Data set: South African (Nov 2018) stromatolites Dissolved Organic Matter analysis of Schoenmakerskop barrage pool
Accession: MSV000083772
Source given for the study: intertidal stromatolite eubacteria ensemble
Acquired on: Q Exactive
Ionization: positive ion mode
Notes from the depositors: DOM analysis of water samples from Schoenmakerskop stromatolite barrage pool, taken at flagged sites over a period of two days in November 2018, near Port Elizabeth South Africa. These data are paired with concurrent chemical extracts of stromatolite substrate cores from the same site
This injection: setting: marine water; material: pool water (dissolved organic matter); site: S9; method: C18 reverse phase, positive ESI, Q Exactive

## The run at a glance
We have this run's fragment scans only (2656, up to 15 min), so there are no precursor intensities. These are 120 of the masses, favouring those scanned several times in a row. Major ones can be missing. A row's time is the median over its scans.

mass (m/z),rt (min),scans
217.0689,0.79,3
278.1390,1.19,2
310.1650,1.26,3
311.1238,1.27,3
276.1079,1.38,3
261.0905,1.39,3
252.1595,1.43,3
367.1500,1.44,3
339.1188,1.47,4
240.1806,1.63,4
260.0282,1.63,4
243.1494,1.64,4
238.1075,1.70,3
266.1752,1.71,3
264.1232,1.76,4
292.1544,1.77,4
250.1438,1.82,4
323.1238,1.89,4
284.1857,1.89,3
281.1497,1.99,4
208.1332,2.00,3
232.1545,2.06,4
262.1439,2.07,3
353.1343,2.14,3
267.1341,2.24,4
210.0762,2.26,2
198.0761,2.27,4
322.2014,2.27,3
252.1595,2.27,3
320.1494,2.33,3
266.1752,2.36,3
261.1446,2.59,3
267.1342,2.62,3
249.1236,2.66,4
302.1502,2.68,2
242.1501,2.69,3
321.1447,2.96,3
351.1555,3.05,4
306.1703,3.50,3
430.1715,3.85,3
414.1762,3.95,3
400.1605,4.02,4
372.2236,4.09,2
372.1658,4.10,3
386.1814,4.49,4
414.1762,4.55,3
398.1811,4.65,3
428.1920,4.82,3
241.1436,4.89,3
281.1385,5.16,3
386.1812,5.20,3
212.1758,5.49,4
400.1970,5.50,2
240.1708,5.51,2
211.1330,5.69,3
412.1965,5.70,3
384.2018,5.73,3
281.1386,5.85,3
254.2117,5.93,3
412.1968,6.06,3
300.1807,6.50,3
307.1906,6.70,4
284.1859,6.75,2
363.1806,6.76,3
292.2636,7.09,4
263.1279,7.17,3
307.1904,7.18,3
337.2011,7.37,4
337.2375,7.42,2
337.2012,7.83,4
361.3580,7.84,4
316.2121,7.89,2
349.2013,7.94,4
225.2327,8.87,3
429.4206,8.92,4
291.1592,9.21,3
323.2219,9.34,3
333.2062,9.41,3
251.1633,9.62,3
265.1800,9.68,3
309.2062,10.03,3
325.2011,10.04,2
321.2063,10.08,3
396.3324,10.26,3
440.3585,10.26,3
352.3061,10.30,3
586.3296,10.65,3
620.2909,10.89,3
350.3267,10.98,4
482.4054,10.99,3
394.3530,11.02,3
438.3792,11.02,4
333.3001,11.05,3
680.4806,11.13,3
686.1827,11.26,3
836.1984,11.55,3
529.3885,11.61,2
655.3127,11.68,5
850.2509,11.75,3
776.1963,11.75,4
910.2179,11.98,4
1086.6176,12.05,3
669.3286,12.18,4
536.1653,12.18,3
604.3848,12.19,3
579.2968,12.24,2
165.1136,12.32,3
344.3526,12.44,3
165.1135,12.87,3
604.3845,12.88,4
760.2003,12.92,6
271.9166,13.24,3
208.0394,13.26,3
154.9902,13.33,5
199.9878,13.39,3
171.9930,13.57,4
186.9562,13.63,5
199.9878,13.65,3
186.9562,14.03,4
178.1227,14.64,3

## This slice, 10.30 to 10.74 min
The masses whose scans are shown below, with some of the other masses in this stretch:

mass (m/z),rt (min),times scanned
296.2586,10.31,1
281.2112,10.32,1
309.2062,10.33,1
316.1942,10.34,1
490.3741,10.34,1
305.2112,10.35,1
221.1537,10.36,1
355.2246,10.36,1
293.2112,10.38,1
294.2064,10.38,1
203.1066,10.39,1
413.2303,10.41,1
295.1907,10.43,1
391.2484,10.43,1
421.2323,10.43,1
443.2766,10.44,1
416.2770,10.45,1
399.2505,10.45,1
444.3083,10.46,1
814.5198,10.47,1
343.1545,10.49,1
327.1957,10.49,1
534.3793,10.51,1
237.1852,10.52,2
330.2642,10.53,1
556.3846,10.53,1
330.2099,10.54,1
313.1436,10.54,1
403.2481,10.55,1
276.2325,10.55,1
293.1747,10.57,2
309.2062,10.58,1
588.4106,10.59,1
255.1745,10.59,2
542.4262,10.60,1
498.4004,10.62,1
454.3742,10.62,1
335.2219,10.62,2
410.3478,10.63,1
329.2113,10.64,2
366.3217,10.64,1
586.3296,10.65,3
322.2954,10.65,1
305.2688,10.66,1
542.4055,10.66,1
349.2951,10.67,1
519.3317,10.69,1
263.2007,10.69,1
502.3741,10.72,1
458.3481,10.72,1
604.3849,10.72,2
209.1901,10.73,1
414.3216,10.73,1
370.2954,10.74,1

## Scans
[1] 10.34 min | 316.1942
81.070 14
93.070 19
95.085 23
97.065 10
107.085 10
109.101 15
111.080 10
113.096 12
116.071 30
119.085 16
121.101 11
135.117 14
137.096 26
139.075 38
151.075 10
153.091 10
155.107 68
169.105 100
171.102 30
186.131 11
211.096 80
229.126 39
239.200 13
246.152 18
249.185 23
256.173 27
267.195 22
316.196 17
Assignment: Tentative composition C16H30NO3S+. (p = 0.86).
Annotated peaks:
  m/z 316.196 C16H30NO3S+ (precursor)
  m/z 267.195 C16H27O3+ (H3NS lost)
  m/z 256.173 C14H26NOS+ (C2H4O2 lost)
  m/z 249.185 C16H25O2+
  m/z 246.152 C12H24NO2S+ (C4H6O lost)
  m/z 239.200 C15H27O2+ (CH3NOS lost)
  m/z 229.126 C12H21O2S+ (C4H9NO lost)
  m/z 186.131 C10H20NS+
  m/z 171.102 C9H15O3+
  m/z 169.105 C10H17S+
  m/z 155.107 C9H15O2+
  m/z 153.091 C9H13O2+
  m/z 151.075 C9H11O2+
  m/z 139.075 C8H11O2+
  m/z 137.096 C9H13O+
  m/z 135.117 C10H15+
  m/z 121.101 C9H13+
  m/z 119.085 C9H11+
  m/z 116.071 C5H10NO2+
  m/z 113.096 C7H13O+
  m/z 111.080 C7H11O+
  m/z 109.101 C8H13+
  m/z 107.085 C8H11+
  m/z 97.065 C6H9O+
  m/z 95.085 C7H11+
  m/z 93.070 C7H9+
  m/z 81.070 C6H9+

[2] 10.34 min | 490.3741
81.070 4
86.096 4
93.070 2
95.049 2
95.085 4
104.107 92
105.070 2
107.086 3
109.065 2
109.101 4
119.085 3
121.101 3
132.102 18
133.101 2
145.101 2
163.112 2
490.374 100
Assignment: [M+H]+ of C26H51NO7; a weak lead is LDGCC 16:0, CCCCCCCCCCCCCCCC(=O)OCC(O)COC(OCC[N+](C)(C)C)C(=O)[O-] or something close to it. (p = 0.69).
Annotated peaks:
  m/z 490.374 C26H52NO7+ (precursor)
  m/z 132.102 C6H14NO2+
  m/z 109.101 C8H13+
  m/z 104.107 C5H14NO+
  m/z 95.085 C7H11+
  m/z 81.070 C6H9+

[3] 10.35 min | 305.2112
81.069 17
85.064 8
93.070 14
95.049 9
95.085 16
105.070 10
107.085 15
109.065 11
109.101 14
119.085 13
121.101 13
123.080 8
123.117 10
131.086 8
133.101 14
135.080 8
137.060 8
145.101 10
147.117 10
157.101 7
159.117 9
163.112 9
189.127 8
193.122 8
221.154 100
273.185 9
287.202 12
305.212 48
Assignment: Composition C19H29O3+; not identified further. (p = 1.00).
Annotated peaks:
  m/z 305.212 C19H29O3+ (precursor)
  m/z 273.185 C18H25O2+ (CH4O lost)
  m/z 221.154 C14H21O2+ (C5H8O lost)
  m/z 193.122 C12H17O2+
  m/z 189.127 C13H17O+
  m/z 163.112 C11H15O+
  m/z 159.117 C12H15+
  m/z 157.101 C12H13+
  m/z 147.117 C11H15+
  m/z 145.101 C11H13+
  m/z 137.060 C8H9O2+
  m/z 135.080 C9H11O+
  m/z 133.101 C10H13+
  m/z 131.086 C10H11+
  m/z 123.117 C9H15+
  m/z 123.080 C8H11O+
  m/z 121.101 C9H13+
  m/z 119.085 C9H11+
  m/z 109.101 C8H13+
  m/z 109.065 C7H9O+
  m/z 107.085 C8H11+
  m/z 105.070 C8H9+
  m/z 95.085 C7H11+
  m/z 95.049 C6H7O+
  m/z 93.070 C7H9+
  m/z 85.064 C5H9O+
  m/z 81.069 C6H9+

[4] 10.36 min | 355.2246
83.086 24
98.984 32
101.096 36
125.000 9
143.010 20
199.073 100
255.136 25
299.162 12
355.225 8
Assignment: C16H36O6P+; most likely C16H35O6P as [M+H]+. No structure assigned. (p = 0.99). Likely class: Organic phosphoric acids and derivatives.
Annotated peaks:
  m/z 355.225 C16H36O6P+ (precursor)
  m/z 299.162 C12H28O6P+ (C4H8 lost)
  m/z 255.136 C10H24O5P+
  m/z 199.073 C6H16O5P+
  m/z 143.010 C2H8O5P+
  m/z 125.000 C2H6O4P+
  m/z 101.096 C6H13O+
  m/z 98.984 H4O4P+
  m/z 83.086 C6H11+
Candidates for C16H35O6P [M+H]+, with the chance of each:
  CCCCOCCOP(=O)(OCCCC)OCCOCCCC (in silico), p=0.22
  other, p=0.78

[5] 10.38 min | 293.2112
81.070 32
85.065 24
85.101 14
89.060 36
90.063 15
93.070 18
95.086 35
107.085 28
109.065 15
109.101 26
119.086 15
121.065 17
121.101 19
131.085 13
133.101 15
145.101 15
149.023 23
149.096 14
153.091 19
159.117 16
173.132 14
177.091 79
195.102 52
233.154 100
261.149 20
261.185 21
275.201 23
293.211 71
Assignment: Composition C18H29O3+; not identified further. (p = 0.99).
Annotated peaks:
  m/z 293.211 C18H29O3+ (precursor)
  m/z 275.201 C18H27O2+ (H2O lost)
  m/z 261.185 C17H25O2+ (CH4O lost)
  m/z 233.154 C15H21O2+ (C3H8O lost)
  m/z 195.102 C11H15O3+ (C7H14 lost)
  m/z 177.091 C11H13O2+
  m/z 173.132 C13H17+
  m/z 159.117 C12H15+
  m/z 153.091 C9H13O2+
  m/z 149.096 C10H13O+
  m/z 145.101 C11H13+
  m/z 133.101 C10H13+
  m/z 131.085 C10H11+
  m/z 121.101 C9H13+
  m/z 121.065 C8H9O+
  m/z 119.086 C9H11+
  m/z 109.101 C8H13+
  m/z 109.065 C7H9O+
  m/z 107.085 C8H11+
  m/z 95.086 C7H11+
  m/z 93.070 C7H9+
  m/z 85.101 C6H13+
  m/z 85.065 C5H9O+
  m/z 81.070 C6H9+

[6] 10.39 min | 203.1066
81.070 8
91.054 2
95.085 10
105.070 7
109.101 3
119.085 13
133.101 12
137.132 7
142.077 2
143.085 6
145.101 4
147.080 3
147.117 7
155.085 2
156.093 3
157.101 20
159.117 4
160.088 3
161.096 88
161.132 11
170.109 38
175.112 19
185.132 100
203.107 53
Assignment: Composition C13H15O2+; not identified further. (p = 1.00).
Annotated peaks:
  m/z 203.107 C13H15O2+ (precursor)
  m/z 175.112 C12H15O+ (CO lost)
  m/z 161.096 C11H13O+ (C2H2O lost)
  m/z 159.117 C12H15+ (CO2 lost)
  m/z 157.101 C12H13+ (CH2O2 lost)
  m/z 147.117 C11H15+ (C2O2 lost)
  m/z 145.101 C11H13+ (C2H2O2 lost)
  m/z 143.085 C11H11+ (C2H4O2 lost)
  m/z 133.101 C10H13+ (C3H2O2 lost)
  m/z 119.085 C9H11+ (C4H4O2 lost)
  m/z 105.070 C8H9+ (C5H6O2 lost)
  m/z 95.085 C7H11+
  m/z 81.070 C6H9+

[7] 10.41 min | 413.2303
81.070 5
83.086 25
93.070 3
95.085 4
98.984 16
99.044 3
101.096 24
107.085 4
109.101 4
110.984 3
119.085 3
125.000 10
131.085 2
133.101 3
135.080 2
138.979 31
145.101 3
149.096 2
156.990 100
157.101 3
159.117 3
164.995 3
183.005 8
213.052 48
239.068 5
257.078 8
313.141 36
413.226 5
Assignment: C23H34NaO5+; most likely C23H34O5 as [M+Na]+. No structure assigned. Another ion of the same compound would help confirm this. (p = 0.78).
Annotated peaks:
  m/z 413.226 C23H34NaO5+ (precursor)
  m/z 313.141 C17H22NaO4+
  m/z 257.078 C13H14NaO4+
  m/z 239.068 C13H12NaO3+
  m/z 213.052 C11H10NaO3+
  m/z 101.096 C6H13O+
  m/z 95.085 C7H11+
  m/z 83.086 C6H11+
  m/z 81.070 C6H9+

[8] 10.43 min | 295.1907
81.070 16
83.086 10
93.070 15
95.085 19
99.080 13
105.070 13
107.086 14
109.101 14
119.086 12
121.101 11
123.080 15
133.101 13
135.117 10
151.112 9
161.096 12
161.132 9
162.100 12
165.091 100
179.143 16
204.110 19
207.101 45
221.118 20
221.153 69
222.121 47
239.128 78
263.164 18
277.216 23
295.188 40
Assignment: C17H27O4+; most likely C17H26O4 as [M+H]+. No structure assigned. (p = 0.90).
Annotated peaks:
  m/z 295.188 C17H27O4+ (precursor)
  m/z 263.164 C16H23O3+ (CH4O lost)
  m/z 239.128 C13H19O4+ (C4H8 lost)
  m/z 221.153 C14H21O2+ (C3H6O2 lost)
  m/z 221.118 C13H17O3+ (C4H10O lost)
  m/z 207.101 C12H15O3+ (C5H12O lost)
  m/z 179.143 C12H19O+
  m/z 165.091 C10H13O2+
  m/z 161.132 C12H17+
  m/z 161.096 C11H13O+
  m/z 151.112 C10H15O+
  m/z 135.117 C10H15+
  m/z 133.101 C10H13+
  m/z 123.080 C8H11O+
  m/z 121.101 C9H13+
  m/z 119.086 C9H11+
  m/z 109.101 C8H13+
  m/z 107.086 C8H11+
  m/z 105.070 C8H9+
  m/z 99.080 C6H11O+
  m/z 95.085 C7H11+
  m/z 93.070 C7H9+
  m/z 83.086 C6H11+
  m/z 81.070 C6H9+

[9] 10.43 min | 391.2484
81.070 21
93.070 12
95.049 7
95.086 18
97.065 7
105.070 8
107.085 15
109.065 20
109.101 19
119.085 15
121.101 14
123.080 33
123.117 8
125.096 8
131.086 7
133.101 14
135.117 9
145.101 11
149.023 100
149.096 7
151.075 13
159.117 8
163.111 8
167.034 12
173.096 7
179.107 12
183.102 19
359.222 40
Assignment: Comes out with scan 7, and together they fit one molecule, C23H34O5, as [M+Na]+ there and [M+H]+ here. So this ion is probably C23H35O5+.
Annotated peaks:
  m/z 359.222 C22H31O4+ (CH4O lost)
  m/z 183.102 C10H15O3+
  m/z 179.107 C11H15O2+
  m/z 173.096 C12H13O+
  m/z 167.034 C8H7O4+
  m/z 163.111 C11H15O+
  m/z 159.117 C12H15+
  m/z 151.075 C9H11O2+
  m/z 149.096 C10H13O+
  m/z 149.023 C8H5O3+
  m/z 145.101 C11H13+
  m/z 135.117 C10H15+
  m/z 133.101 C10H13+
  m/z 131.086 C10H11+
  m/z 125.096 C8H13O+
  m/z 123.117 C9H15+
  m/z 123.080 C8H11O+
  m/z 121.101 C9H13+
  m/z 119.085 C9H11+
  m/z 109.101 C8H13+
  m/z 109.065 C7H9O+
  m/z 107.085 C8H11+
  m/z 105.070 C8H9+
  m/z 97.065 C6H9O+
  m/z 95.086 C7H11+
  m/z 95.049 C6H7O+
  m/z 93.070 C7H9+
  m/z 81.070 C6H9+

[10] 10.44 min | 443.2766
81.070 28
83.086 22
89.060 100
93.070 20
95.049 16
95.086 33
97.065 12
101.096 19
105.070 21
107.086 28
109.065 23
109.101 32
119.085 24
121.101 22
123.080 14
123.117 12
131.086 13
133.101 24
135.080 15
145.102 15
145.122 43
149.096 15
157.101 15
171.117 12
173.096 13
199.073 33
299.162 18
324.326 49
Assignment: C25H40NaO5+; most likely C25H40O5 as [M+Na]+. No structure assigned. (p = 0.75).
Annotated peaks:
  m/z 299.162 C17H24NaO3+
  m/z 199.073 C11H12NaO2+
  m/z 173.096 C12H13O+
  m/z 171.117 C13H15+
  m/z 157.101 C12H13+
  m/z 149.096 C10H13O+
  m/z 145.122 C8H17O2+
  m/z 145.102 C11H13+
  m/z 135.080 C9H11O+
  m/z 133.101 C10H13+
  m/z 131.086 C10H11+
  m/z 123.117 C9H15+
  m/z 123.080 C8H11O+
  m/z 121.101 C9H13+
  m/z 119.085 C9H11+
  m/z 109.101 C8H13+
  m/z 109.065 C7H9O+
  m/z 107.086 C8H11+
  m/z 105.070 C8H9+
  m/z 101.096 C6H13O+
  m/z 97.065 C6H9O+
  m/z 95.086 C7H11+
  m/z 95.049 C6H7O+
  m/z 93.070 C7H9+
  m/z 83.086 C6H11+
  m/z 81.070 C6H9+

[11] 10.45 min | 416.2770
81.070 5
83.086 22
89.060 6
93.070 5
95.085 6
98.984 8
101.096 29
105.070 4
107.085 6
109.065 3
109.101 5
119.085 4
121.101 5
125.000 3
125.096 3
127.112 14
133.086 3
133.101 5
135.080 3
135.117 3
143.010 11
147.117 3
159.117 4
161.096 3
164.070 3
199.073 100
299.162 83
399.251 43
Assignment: [M+NH4]+ of C18H39O7P; probably Tri(butoxyethyl)phosphate, CCCCOCCOP(=O)(OCCOCCCC)OCCOCCCC or a near isomer. (p = 0.90).
Annotated peaks:
  m/z 399.251 C18H40O7P+ (NH3 lost)
  m/z 299.162 C12H28O6P+
  m/z 199.073 C6H16O5P+
  m/z 143.010 C2H8O5P+
  m/z 133.101 C10H13+
  m/z 127.112 C8H15O+
  m/z 121.101 C9H13+
  m/z 119.085 C9H11+
  m/z 109.101 C8H13+
  m/z 107.085 C8H11+
  m/z 101.096 C6H13O+
  m/z 98.984 H4O4P+
  m/z 95.085 C7H11+
  m/z 93.070 C7H9+
  m/z 89.060 C4H9O2+
  m/z 83.086 C6H11+
  m/z 81.070 C6H9+
Candidates for C18H39O7P [M+NH4]+, with the chance of each:
  Tri(butoxyethyl)phosphate, CCCCOCCOP(=O)(OCCOCCCC)OCCOCCCC, p=0.41
  tris[2-(2-methylpropoxy)ethyl] phosphate, CC(C)COCCOP(=O)(OCCOCC(C)C)OCCOCC(C)C, p=0.05
  other, p=0.54

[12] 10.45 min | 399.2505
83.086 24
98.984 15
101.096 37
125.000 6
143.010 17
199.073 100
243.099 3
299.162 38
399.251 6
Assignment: Appears at about the same time as scan 11, and the two masses fit one molecule, C18H39O7P, as [M+NH4]+ there and [M+H]+ here. Level 2: Tri(butoxyethyl)phosphate | C18H39O7P | [M+H]+ | CCCCOCCOP(=O)(OCCOCCCC)OCCOCCCC.
Annotated peaks:
  m/z 399.251 C18H40O7P+ (precursor)
  m/z 299.162 C12H28O6P+ (piece *OP(=O)(OCCOCCCC)OCCOCCCC)
  m/z 243.099 C8H20O6P+
  m/z 199.073 C6H16O5P+
  m/z 143.010 C2H8O5P+
  m/z 125.000 C2H6O4P+
  m/z 101.096 C6H13O+ (piece *CCOCCCC)
  m/z 98.984 H4O4P+
  m/z 83.086 C6H11+

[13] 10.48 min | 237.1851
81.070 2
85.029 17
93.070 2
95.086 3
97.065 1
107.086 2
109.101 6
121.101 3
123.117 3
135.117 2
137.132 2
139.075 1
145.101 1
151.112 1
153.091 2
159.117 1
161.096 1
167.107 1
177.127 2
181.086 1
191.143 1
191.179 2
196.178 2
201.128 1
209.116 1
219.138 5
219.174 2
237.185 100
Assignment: Composition C15H25O2+; not identified further. (p = 1.00).
Annotated peaks:
  m/z 237.185 C15H25O2+ (precursor)
  m/z 219.174 C15H23O+ (H2O lost)
  m/z 191.179 C14H23+ (CH2O2 lost)
  m/z 191.143 C13H19O+ (C2H6O lost)
  m/z 177.127 C12H17O+ (C3H8O lost)
  m/z 167.107 C10H15O2+ (C5H10 lost)
  m/z 159.117 C12H15+
  m/z 153.091 C9H13O2+ (C6H12 lost)
  m/z 151.112 C10H15O+ (C5H10O lost)
  m/z 139.075 C8H11O2+ (C7H14 lost)
  m/z 137.132 C10H17+
  m/z 135.117 C10H15+
  m/z 123.117 C9H15+
  m/z 121.101 C9H13+
  m/z 109.101 C8H13+
  m/z 107.086 C8H11+
  m/z 97.065 C6H9O+
  m/z 95.086 C7H11+
  m/z 93.070 C7H9+
  m/z 85.029 C4H5O2+
  m/z 81.070 C6H9+

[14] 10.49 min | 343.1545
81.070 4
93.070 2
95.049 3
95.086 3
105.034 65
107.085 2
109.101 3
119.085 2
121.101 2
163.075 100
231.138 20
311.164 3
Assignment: Composition C20H23O5+; not identified further. (p = 1.00).
Annotated peaks:
  m/z 231.138 C15H19O2+
  m/z 163.075 C10H11O2+
  m/z 105.034 C7H5O+

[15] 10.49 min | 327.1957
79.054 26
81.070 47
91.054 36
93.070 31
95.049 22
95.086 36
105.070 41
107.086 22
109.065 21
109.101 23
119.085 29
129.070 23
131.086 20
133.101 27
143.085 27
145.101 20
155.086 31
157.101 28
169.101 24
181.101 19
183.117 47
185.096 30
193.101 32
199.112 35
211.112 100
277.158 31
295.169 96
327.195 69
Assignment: Composition C21H27O3+; not identified further. (p = 1.00).
Annotated peaks:
  m/z 327.195 C21H27O3+ (precursor)
  m/z 295.169 C20H23O2+ (CH4O lost)
  m/z 277.158 C20H21O+
  m/z 211.112 C15H15O+
  m/z 199.112 C14H15O+
  m/z 193.101 C15H13+
  m/z 185.096 C13H13O+
  m/z 183.117 C14H15+
  m/z 181.101 C14H13+
  m/z 169.101 C13H13+
  m/z 157.101 C12H13+
  m/z 155.086 C12H11+
  m/z 145.101 C11H13+
  m/z 143.085 C11H11+
  m/z 133.101 C10H13+
  m/z 131.086 C10H11+
  m/z 129.070 C10H9+
  m/z 119.085 C9H11+
  m/z 109.101 C8H13+
  m/z 109.065 C7H9O+
  m/z 107.086 C8H11+
  m/z 105.070 C8H9+
  m/z 95.086 C7H11+
  m/z 95.049 C6H7O+
  m/z 93.070 C7H9+
  m/z 91.054 C7H7+
  m/z 81.070 C6H9+
  m/z 79.054 C6H7+

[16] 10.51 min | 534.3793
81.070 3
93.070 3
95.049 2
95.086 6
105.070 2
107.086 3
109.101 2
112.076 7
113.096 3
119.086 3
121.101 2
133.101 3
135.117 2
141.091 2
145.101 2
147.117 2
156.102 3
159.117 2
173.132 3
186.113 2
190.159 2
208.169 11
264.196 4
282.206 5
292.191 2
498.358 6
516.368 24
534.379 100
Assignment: Composition C31H52NO6+; not identified further. (p = 0.97).
Annotated peaks:
  m/z 534.379 C31H52NO6+ (precursor)
  m/z 516.368 C31H50NO5+ (H2O lost)
  m/z 498.358 C31H48NO4+ (2 H2O lost)
  m/z 292.191 C17H26NO3+
  m/z 282.206 C16H28NO3+
  m/z 264.196 C16H26NO2+
  m/z 208.169 C13H22NO+
  m/z 190.159 C13H20N+
  m/z 186.113 C9H16NO3+
  m/z 173.132 C13H17+
  m/z 159.117 C12H15+
  m/z 156.102 C8H14NO2+
  m/z 147.117 C11H15+
  m/z 145.101 C11H13+
  m/z 141.091 C8H13O2+
  m/z 135.117 C10H15+
  m/z 133.101 C10H13+
  m/z 121.101 C9H13+
  m/z 119.086 C9H11+
  m/z 113.096 C7H13O+
  m/z 112.076 C6H10NO+
  m/z 109.101 C8H13+
  m/z 107.086 C8H11+
  m/z 105.070 C8H9+
  m/z 95.086 C7H11+
  m/z 95.049 C6H7O+
  m/z 93.070 C7H9+
  m/z 81.070 C6H9+

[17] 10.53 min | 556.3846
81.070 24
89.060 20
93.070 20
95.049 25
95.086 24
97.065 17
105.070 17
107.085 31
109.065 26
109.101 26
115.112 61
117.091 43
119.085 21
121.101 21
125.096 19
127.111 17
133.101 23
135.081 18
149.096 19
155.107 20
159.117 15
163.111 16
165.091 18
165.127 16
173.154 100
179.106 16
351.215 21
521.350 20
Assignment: Tentative composition C30H54NO8+. (p = 0.52).
Annotated peaks:
  m/z 351.215 C20H31O5+
  m/z 179.106 C11H15O2+
  m/z 173.154 C10H21O2+
  m/z 165.127 C11H17O+
  m/z 165.091 C10H13O2+
  m/z 163.111 C11H15O+
  m/z 159.117 C12H15+
  m/z 155.107 C9H15O2+
  m/z 149.096 C10H13O+
  m/z 135.081 C9H11O+
  m/z 133.101 C10H13+
  m/z 127.111 C8H15O+
  m/z 125.096 C8H13O+
  m/z 121.101 C9H13+
  m/z 119.085 C9H11+
  m/z 117.091 C6H13O2+
  m/z 115.112 C7H15O+
  m/z 109.101 C8H13+
  m/z 109.065 C7H9O+
  m/z 107.085 C8H11+
  m/z 105.070 C8H9+
  m/z 97.065 C6H9O+
  m/z 95.086 C7H11+
  m/z 95.049 C6H7O+
  m/z 93.070 C7H9+
  m/z 81.070 C6H9+

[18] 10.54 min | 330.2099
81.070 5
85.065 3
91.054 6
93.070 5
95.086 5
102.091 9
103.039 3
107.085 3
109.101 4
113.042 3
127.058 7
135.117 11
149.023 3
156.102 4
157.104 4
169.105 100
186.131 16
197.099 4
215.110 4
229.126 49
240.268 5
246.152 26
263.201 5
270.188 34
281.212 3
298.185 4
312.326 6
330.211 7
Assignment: C17H32NO3S+; most likely C17H31NO3S as [M+H]+. No structure assigned. (p = 0.90). Likely class: Carboxylic acids and derivatives.
Annotated peaks:
  m/z 330.211 C17H32NO3S+ (precursor)
  m/z 270.188 C15H28NOS+ (C2H4O2 lost)
  m/z 263.201 C17H27O2+
  m/z 246.152 C12H24NO2S+ (C5H8O lost)
  m/z 229.126 C12H21O2S+
  m/z 215.110 C11H19O2S+
  m/z 186.131 C10H20NS+
  m/z 169.105 C10H17S+
  m/z 135.117 C10H15+
  m/z 127.058 C7H11S+
  m/z 109.101 C8H13+
  m/z 102.091 C5H12NO+
  m/z 95.086 C7H11+
  m/z 93.070 C7H9+
  m/z 91.054 C7H7+
  m/z 81.070 C6H9+

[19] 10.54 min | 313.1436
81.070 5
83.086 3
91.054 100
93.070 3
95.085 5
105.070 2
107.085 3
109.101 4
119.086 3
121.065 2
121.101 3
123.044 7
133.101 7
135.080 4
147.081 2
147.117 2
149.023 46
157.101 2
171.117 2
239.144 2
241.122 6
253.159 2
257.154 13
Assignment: Composition C19H21O4+; not identified further. (p = 1.00).
Annotated peaks:
  m/z 257.154 C17H21O2+ (C2O2 lost)
  m/z 241.122 C16H17O2+ (C3H4O2 lost)
  m/z 149.023 C8H5O3+
  m/z 133.101 C10H13+
  m/z 123.044 C7H7O2+
  m/z 95.085 C7H11+
  m/z 91.054 C7H7+
  m/z 81.070 C6H9+

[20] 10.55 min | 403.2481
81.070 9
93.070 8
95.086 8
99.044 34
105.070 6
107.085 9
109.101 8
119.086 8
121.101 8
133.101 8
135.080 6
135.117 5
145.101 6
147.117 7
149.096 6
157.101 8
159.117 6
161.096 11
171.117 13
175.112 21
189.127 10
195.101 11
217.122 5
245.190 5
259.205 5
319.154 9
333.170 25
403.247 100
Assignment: Composition C24H35O5+; not identified further. (p = 1.00).
Annotated peaks:
  m/z 403.247 C24H35O5+ (precursor)
  m/z 333.170 C19H25O5+ (C5H10 lost)
  m/z 319.154 C18H23O5+ (C6H12 lost)
  m/z 259.205 C18H27O+
  m/z 245.190 C17H25O+
  m/z 217.122 C14H17O2+
  m/z 195.101 C11H15O3+
  m/z 189.127 C13H17O+
  m/z 175.112 C12H15O+
  m/z 171.117 C13H15+
  m/z 161.096 C11H13O+
  m/z 159.117 C12H15+
  m/z 157.101 C12H13+
  m/z 149.096 C10H13O+
  m/z 147.117 C11H15+
  m/z 145.101 C11H13+
  m/z 135.117 C10H15+
  m/z 135.080 C9H11O+
  m/z 133.101 C10H13+
  m/z 121.101 C9H13+
  m/z 119.086 C9H11+
  m/z 109.101 C8H13+
  m/z 107.085 C8H11+
  m/z 105.070 C8H9+
  m/z 99.044 C5H7O2+
  m/z 95.086 C7H11+
  m/z 93.070 C7H9+
  m/z 81.070 C6H9+

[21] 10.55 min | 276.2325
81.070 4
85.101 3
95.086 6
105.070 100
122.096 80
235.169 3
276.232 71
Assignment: phenylethylamide 275, C18H29NO, [M+H]+, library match (level 2). SMILES CCCCCCCCCC(=O)NCCc1ccccc1.
Annotated peaks:
  m/z 276.232 C18H30NO+ (precursor)
  m/z 122.096 C8H12N+ (piece *NCCc1ccccc1)
  m/z 105.070 C8H9+
  m/z 95.086 C7H11+
  m/z 85.101 C6H13+
  m/z 81.070 C6H9+

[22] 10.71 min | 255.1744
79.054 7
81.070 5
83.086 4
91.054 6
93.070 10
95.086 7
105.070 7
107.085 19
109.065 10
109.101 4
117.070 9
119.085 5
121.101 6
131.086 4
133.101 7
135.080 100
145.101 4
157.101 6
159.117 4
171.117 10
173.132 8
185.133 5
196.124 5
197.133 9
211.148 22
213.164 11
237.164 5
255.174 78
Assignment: Composition C18H23O+; not identified further. (p = 0.99).
Annotated peaks:
  m/z 255.174 C18H23O+ (precursor)
  m/z 237.164 C18H21+ (H2O lost)
  m/z 213.164 C16H21+ (C2H2O lost)
  m/z 211.148 C16H19+ (C2H4O lost)
  m/z 197.133 C15H17+ (C3H6O lost)
  m/z 185.133 C14H17+ (C4H6O lost)
  m/z 173.132 C13H17+ (C5H6O lost)
  m/z 171.117 C13H15+ (C5H8O lost)
  m/z 157.101 C12H13+ (C6H10O lost)
  m/z 145.101 C11H13+
  m/z 135.080 C9H11O+
  m/z 133.101 C10H13+
  m/z 121.101 C9H13+
  m/z 119.085 C9H11+
  m/z 117.070 C9H9+
  m/z 109.101 C8H13+
  m/z 109.065 C7H9O+
  m/z 107.085 C8H11+
  m/z 105.070 C8H9+
  m/z 95.086 C7H11+
  m/z 93.070 C7H9+
  m/z 91.054 C7H7+
  m/z 81.070 C6H9+
  m/z 79.054 C6H7+

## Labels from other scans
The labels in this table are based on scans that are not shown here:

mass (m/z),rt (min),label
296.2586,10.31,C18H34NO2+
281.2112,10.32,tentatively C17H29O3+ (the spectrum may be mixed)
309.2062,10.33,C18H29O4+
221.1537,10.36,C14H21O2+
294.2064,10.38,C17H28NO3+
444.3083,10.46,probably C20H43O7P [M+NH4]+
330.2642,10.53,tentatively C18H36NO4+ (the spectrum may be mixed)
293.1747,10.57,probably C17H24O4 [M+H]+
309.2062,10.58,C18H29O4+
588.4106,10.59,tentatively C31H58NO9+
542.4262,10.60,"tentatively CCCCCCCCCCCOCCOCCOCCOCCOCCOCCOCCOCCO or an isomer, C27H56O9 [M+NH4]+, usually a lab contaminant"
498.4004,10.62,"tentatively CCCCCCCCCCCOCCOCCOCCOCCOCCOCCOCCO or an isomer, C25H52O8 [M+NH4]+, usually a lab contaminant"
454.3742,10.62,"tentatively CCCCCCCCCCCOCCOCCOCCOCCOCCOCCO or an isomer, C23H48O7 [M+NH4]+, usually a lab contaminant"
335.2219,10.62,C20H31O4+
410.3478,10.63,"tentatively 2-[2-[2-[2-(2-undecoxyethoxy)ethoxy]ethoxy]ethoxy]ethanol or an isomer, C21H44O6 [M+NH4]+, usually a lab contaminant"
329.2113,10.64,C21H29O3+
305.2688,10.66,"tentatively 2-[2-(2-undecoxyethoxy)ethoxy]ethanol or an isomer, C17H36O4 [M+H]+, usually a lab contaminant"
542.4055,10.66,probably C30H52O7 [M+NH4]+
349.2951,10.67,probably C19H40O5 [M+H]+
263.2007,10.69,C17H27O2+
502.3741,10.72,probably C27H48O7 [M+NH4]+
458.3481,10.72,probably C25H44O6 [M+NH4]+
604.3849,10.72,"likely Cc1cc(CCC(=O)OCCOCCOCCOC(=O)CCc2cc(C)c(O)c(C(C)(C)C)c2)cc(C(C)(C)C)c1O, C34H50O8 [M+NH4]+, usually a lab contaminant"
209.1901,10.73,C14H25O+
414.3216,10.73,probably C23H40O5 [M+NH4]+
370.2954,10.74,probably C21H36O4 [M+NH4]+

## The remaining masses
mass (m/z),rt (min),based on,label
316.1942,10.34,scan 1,tentatively C16H30NO3S+
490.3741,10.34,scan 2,"tentatively LDGCC 16:0 or an isomer, C26H51NO7 [M+H]+"
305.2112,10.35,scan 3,C19H29O3+
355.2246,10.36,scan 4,probably C16H35O6P [M+H]+
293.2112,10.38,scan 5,C18H29O3+
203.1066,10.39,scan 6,C13H15O2+
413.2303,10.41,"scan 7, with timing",probably [M+Na]+ of the molecule that gives 391.2484 (C23H34O5)
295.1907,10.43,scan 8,probably C17H26O4 [M+H]+
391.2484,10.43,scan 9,probably C23H34O5 [M+H]+
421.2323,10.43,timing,"probably [M+Na]+ of the molecule that gives 399.2505 (putatively Tri(butoxyethyl)phosphate), usually a lab contaminant"
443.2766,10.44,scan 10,probably C25H40O5 [M+Na]+
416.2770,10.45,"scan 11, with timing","probably [M+NH4]+ of the molecule that gives 399.2505 (putatively Tri(butoxyethyl)phosphate), usually a lab contaminant"
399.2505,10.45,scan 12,"putatively Tri(butoxyethyl)phosphate, C18H39O7P [M+H]+, usually a lab contaminant"
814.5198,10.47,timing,"probably [2M+NH4]+ of the molecule that gives 399.2505 (putatively Tri(butoxyethyl)phosphate), usually a lab contaminant"
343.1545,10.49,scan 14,C20H23O5+
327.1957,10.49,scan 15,C21H27O3+
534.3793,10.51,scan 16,C31H52NO6+
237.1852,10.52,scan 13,C15H25O2+
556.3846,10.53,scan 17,tentatively C30H54NO8+
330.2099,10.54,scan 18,probably C17H31NO3S [M+H]+
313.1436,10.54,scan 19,C19H21O4+
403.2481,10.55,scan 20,C24H35O5+
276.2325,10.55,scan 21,"putatively phenylethylamide 275, C18H29NO [M+H]+"
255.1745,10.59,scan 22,C18H23O+
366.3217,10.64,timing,probably [M+NH4]+ of the molecule that gives 349.2951 (C19H40O5)
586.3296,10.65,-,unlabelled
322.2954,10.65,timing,"probably [M+NH4]+ of the molecule that gives 305.2688 (tentatively 2-[2-(2-undecoxyethoxy)ethoxy]ethanol or an isomer), usually a lab contaminant"
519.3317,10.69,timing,"probably [M+K]+ of the molecule that gives 498.4004 (tentatively CCCCCCCCCCCOCCOCCOCCOCCOCCOCCOCCO or an isomer), usually a lab contaminant"

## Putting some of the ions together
- At 10.43 min, 2 masses probably come from one molecule, C23H34O5: 391.2484 [M+H]+ and 413.2303 [M+Na]+.
- At 10.45 min, 4 masses probably come from one molecule, putatively Tri(butoxyethyl)phosphate (C18H39O7P), usually a lab contaminant: 399.2505 [M+H]+, 421.2323 [M+Na]+, 416.2770 [M+NH4]+ and 814.5198 [2M+NH4]+.
- At 10.62 min, 2 masses probably come from one molecule, tentatively CCCCCCCCCCCOCCOCCOCCOCCOCCOCCOCCO or an isomer (C25H52O8), usually a lab contaminant: 498.4004 [M+NH4]+ and 519.3317 [M+K]+.
- At 10.66 min, 2 masses probably come from one molecule, tentatively 2-[2-(2-undecoxyethoxy)ethoxy]ethanol or an isomer (C17H36O4), usually a lab contaminant: 305.2688 [M+H]+ and 322.2954 [M+NH4]+.
- At 10.67 min, 2 masses probably come from one molecule, C19H40O5: 349.2951 [M+H]+ and 366.3217 [M+NH4]+.